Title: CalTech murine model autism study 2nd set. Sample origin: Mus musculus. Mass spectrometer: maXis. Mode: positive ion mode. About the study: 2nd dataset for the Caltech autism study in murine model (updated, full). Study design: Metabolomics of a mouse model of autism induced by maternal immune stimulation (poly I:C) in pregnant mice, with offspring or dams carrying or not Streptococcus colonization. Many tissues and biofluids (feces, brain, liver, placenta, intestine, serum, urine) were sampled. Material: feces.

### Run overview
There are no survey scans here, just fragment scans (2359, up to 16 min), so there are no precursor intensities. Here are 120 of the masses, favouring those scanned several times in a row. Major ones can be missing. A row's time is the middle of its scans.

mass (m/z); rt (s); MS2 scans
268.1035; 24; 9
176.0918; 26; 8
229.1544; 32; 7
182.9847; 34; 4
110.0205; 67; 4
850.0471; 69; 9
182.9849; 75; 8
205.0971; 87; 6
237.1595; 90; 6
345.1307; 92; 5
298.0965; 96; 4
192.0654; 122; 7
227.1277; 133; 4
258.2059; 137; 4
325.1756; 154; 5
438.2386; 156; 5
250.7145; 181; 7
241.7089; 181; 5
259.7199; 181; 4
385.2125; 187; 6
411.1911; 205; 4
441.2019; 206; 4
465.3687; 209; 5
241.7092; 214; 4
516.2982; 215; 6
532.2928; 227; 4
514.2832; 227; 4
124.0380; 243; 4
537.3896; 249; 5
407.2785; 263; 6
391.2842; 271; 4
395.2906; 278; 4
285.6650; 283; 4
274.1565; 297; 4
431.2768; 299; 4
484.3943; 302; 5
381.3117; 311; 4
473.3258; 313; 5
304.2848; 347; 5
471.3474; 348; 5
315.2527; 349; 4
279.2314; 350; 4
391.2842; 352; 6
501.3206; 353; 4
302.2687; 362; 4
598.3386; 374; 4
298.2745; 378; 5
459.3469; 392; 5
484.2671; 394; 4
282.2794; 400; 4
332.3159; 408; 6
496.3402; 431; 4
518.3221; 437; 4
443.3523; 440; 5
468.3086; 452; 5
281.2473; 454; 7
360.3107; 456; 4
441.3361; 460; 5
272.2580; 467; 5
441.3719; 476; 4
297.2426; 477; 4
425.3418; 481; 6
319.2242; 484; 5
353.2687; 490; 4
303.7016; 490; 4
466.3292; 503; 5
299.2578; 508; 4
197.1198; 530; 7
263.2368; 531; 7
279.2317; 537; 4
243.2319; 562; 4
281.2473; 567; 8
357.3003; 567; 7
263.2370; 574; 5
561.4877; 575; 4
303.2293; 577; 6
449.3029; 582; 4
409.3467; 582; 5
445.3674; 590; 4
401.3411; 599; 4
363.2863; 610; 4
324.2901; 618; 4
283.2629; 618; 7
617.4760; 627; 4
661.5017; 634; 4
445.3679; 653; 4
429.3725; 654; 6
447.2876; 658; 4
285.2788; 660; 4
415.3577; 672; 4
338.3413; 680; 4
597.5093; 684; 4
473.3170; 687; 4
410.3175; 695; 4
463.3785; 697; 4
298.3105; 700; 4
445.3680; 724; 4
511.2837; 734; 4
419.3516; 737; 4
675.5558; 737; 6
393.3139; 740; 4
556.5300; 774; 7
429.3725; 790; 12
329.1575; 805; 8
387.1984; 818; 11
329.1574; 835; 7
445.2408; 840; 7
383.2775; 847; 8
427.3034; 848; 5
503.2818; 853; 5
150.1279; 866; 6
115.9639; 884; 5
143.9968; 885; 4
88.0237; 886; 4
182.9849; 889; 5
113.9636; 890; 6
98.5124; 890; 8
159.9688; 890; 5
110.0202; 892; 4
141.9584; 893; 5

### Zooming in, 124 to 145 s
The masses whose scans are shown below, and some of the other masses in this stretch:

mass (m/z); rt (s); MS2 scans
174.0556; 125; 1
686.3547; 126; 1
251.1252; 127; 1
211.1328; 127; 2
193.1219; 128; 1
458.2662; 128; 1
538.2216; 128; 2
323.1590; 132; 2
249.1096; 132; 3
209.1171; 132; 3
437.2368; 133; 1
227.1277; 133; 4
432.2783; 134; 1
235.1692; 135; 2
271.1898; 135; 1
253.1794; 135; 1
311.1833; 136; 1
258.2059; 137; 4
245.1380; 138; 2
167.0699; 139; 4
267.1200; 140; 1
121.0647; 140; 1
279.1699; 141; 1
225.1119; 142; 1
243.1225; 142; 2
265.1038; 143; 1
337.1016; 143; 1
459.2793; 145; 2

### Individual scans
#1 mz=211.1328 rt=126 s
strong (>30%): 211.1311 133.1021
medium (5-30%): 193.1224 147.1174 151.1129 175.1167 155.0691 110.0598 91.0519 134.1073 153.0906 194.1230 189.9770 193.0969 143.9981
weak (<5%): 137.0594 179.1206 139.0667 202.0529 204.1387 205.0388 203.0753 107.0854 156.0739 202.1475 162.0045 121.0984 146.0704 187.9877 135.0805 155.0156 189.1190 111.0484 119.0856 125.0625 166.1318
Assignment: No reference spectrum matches. No formula scored well. Losses from the precursor: H2O to 193.1224, C2H4O2 to 151.1129, CH2O2 + H2O to 147.1174. By mass alone: 147.1174 C11H15+, 135.0805 C9H11O+, 119.0856 C9H11+, 107.0854 C8H11+.

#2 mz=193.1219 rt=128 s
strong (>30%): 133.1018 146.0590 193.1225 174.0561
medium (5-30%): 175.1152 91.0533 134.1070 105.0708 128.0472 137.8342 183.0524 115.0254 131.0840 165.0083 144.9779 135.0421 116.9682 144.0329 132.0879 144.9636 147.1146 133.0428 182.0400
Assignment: Likely formula C12H16O2 ([M+H]+, ion C12H17O2+).

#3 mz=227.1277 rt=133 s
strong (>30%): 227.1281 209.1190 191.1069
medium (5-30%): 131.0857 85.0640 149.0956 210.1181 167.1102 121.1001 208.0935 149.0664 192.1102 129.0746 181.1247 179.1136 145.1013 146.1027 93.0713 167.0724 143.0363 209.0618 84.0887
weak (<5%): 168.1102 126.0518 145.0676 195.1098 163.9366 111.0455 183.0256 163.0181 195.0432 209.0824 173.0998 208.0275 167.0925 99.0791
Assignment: Composition C12H19O4+; not identified further. A better scan would help confirm this.

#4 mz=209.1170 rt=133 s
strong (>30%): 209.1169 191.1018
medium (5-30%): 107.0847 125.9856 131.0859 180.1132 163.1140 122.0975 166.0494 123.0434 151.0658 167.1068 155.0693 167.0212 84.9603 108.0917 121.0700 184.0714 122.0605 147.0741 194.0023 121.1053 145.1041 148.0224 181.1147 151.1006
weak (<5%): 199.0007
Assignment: Composition C12H17O3+; not identified further.

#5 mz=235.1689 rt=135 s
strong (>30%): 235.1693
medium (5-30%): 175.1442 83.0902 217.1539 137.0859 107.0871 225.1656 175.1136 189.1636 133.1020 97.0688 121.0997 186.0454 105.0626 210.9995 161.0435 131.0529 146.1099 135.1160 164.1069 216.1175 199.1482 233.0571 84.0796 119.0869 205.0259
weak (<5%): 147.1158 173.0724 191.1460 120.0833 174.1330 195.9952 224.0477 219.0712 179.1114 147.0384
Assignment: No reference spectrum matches. No formula scored well. Losses from the precursor: 2 H2O to 199.1482, CH2O2 to 189.1636. By mass alone: 164.1069 C10H14NO+.

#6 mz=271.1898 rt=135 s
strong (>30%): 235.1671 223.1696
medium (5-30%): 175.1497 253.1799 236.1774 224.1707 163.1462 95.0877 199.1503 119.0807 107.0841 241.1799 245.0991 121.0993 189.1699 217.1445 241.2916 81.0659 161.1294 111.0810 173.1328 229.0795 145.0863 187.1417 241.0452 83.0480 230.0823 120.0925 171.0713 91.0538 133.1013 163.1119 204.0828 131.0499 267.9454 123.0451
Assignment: Best ion formula, uncertain: C15H27O4+. Another ion of the same compound would help confirm this.

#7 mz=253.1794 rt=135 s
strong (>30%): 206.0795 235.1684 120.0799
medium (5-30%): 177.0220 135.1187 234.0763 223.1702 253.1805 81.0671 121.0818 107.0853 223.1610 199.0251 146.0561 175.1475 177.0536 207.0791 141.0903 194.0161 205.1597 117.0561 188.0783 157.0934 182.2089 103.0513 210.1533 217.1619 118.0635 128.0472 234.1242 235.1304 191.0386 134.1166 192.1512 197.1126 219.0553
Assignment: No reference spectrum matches. No formula scored well. Losses from the precursor: H2O to 235.1684, CH2O to 223.1702. By mass alone: 107.0853 C8H11+.

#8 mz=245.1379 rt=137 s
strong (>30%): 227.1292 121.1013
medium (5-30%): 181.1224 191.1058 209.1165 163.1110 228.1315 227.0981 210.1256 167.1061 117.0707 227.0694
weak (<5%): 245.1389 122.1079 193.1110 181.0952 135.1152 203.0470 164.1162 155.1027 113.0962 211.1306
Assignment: Likely formula C12H20O5 ([M+H]+, ion C12H21O5+). (p = 0.94).
Assigned peaks: m/z 117.0707 C9H9+ | m/z 121.1013 C9H13+ | m/z 163.1110 C11H15O+ | m/z 167.1061 C10H15O2+ | m/z 181.1224 C11H17O2+ | m/z 191.1058 C12H15O2+ | m/z 209.1165 C12H17O3+ | m/z 245.1389 C12H21O5+ (precursor)

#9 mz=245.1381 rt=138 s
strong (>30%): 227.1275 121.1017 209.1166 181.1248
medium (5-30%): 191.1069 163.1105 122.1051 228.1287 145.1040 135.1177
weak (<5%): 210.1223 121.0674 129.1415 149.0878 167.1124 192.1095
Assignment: Composition C12H21O5+; not identified further. Another ion of the same compound would help confirm this. (p = 0.98).
Assigned peaks: m/z 121.1017 C9H13+ | m/z 135.1177 C10H15+ | m/z 191.1069 C12H15O2+ | m/z 209.1166 C12H17O3+ | m/z 227.1275 C12H19O4+

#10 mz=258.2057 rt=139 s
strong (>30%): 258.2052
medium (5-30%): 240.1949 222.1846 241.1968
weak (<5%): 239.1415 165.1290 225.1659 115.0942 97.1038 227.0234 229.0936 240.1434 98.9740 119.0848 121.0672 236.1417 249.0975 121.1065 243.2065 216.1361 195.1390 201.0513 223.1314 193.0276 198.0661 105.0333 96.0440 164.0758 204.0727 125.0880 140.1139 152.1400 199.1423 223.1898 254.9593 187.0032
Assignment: Likely formula C14H27NO3 ([M+H]+, ion C14H28NO3+). (p = 0.80).
Assigned peaks: m/z 96.0440 C5H6NO+ | m/z 105.0333 C7H5O+ | m/z 119.0848 C9H11+ | m/z 222.1846 C14H24NO+ | m/z 240.1949 C14H26NO2+ | m/z 258.2052 C14H28NO3+ (precursor)

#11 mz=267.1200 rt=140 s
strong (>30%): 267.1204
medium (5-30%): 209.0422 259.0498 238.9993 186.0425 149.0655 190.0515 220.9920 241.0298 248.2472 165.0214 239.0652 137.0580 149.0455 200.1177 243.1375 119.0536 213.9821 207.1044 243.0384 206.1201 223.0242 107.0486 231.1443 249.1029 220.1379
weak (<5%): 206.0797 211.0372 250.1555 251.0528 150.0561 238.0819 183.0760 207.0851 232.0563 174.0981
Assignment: Comes out with scan 8, and the two masses fit one molecule, C12H20O5, as [M+H]+ there and [M+Na]+ here. So this ion is probably C12H20NaO5+.

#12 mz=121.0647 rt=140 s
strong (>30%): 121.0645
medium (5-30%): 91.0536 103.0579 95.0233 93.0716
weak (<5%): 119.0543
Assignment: Composition C8H9O+; not identified further.

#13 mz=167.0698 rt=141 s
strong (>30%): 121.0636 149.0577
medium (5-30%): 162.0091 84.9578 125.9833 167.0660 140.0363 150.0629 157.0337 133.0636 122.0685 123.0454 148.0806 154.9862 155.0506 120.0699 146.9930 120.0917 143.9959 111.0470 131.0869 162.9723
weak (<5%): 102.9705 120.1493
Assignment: Likely formula C9H10O3 ([M+H]+, ion C9H11O3+).

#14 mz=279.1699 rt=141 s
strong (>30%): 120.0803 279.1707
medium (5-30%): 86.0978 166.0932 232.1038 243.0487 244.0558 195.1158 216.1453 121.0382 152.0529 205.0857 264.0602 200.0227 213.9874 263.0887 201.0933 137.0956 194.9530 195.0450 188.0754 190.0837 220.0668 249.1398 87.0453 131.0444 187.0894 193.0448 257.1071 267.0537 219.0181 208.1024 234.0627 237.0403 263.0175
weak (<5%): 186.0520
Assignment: Likely formula C15H22N2O3 ([M+H]+, ion C15H23N2O3+). (p = 0.80). Likely class: Carboxylic acids and derivatives.
Assigned peaks: m/z 120.0803 C8H10N+ | m/z 131.0444 C4H7N2O3+ | m/z 137.0956 C9H13O+ | m/z 205.0857 C12H13O3+ | m/z 279.1707 C15H23N2O3+ (precursor)

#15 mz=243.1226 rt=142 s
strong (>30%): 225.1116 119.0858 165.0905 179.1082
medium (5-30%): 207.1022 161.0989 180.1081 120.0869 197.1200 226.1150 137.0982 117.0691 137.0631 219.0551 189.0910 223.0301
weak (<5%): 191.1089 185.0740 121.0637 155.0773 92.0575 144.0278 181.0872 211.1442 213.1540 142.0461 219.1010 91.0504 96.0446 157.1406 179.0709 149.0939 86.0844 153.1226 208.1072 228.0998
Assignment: Composition C12H19O5+; not identified further. Another ion of the same compound would help confirm this. (p = 0.98).
Assigned peaks: m/z 117.0691 C9H9+ | m/z 119.0858 C9H11+ | m/z 165.0905 C10H13O2+ | m/z 189.0910 C12H13O2+ | m/z 207.1022 C12H15O3+ | m/z 225.1116 C12H17O4+

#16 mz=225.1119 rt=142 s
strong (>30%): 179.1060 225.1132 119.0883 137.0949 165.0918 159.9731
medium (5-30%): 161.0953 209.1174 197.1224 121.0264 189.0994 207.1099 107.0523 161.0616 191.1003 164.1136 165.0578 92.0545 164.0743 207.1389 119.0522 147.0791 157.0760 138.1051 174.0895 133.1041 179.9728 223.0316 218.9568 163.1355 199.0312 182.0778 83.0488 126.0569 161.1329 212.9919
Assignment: Composition C12H17O4+; not identified further.

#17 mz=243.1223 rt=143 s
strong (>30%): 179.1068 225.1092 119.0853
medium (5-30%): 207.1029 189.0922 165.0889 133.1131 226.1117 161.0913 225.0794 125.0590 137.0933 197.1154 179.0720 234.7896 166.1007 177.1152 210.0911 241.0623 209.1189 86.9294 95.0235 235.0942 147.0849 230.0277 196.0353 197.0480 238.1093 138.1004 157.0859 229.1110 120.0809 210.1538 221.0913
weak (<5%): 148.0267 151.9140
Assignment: Composition C12H19O5+; not identified further. Another ion of the same compound would help confirm this.

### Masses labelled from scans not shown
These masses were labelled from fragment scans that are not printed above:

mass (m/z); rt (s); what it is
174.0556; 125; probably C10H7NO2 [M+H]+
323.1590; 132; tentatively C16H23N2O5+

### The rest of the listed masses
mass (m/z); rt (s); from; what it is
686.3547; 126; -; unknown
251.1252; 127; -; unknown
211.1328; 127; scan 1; unknown
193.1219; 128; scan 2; probably C12H16O2 [M+H]+
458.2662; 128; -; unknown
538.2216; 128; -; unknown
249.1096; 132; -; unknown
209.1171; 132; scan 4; probably C12H17O3+
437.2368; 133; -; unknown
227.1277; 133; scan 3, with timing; probably [M+H-H2O]+ of the molecule that gives 245.1380 (C12H20O5)
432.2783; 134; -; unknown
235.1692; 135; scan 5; unknown
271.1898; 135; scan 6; tentatively C15H27O4+
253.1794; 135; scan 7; unknown
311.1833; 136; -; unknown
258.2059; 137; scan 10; probably C14H27NO3 [M+H]+
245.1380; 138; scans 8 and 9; probably C12H20O5 [M+H]+
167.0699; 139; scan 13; probably C9H10O3 [M+H]+
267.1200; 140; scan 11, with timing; probably [M+Na]+ of the molecule that gives 245.1380 (C12H20O5)
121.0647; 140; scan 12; probably C8H9O+
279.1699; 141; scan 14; probably C15H22N2O3 [M+H]+
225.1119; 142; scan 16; probably C12H17O4+
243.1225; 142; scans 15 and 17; probably C12H19O5+
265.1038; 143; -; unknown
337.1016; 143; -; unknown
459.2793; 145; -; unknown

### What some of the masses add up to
- At 138 s, 3 masses probably come from one molecule, C12H20O5: 245.1380 [M+H]+, 267.1200 [M+Na]+ and 227.1277 [M+H-H2O]+.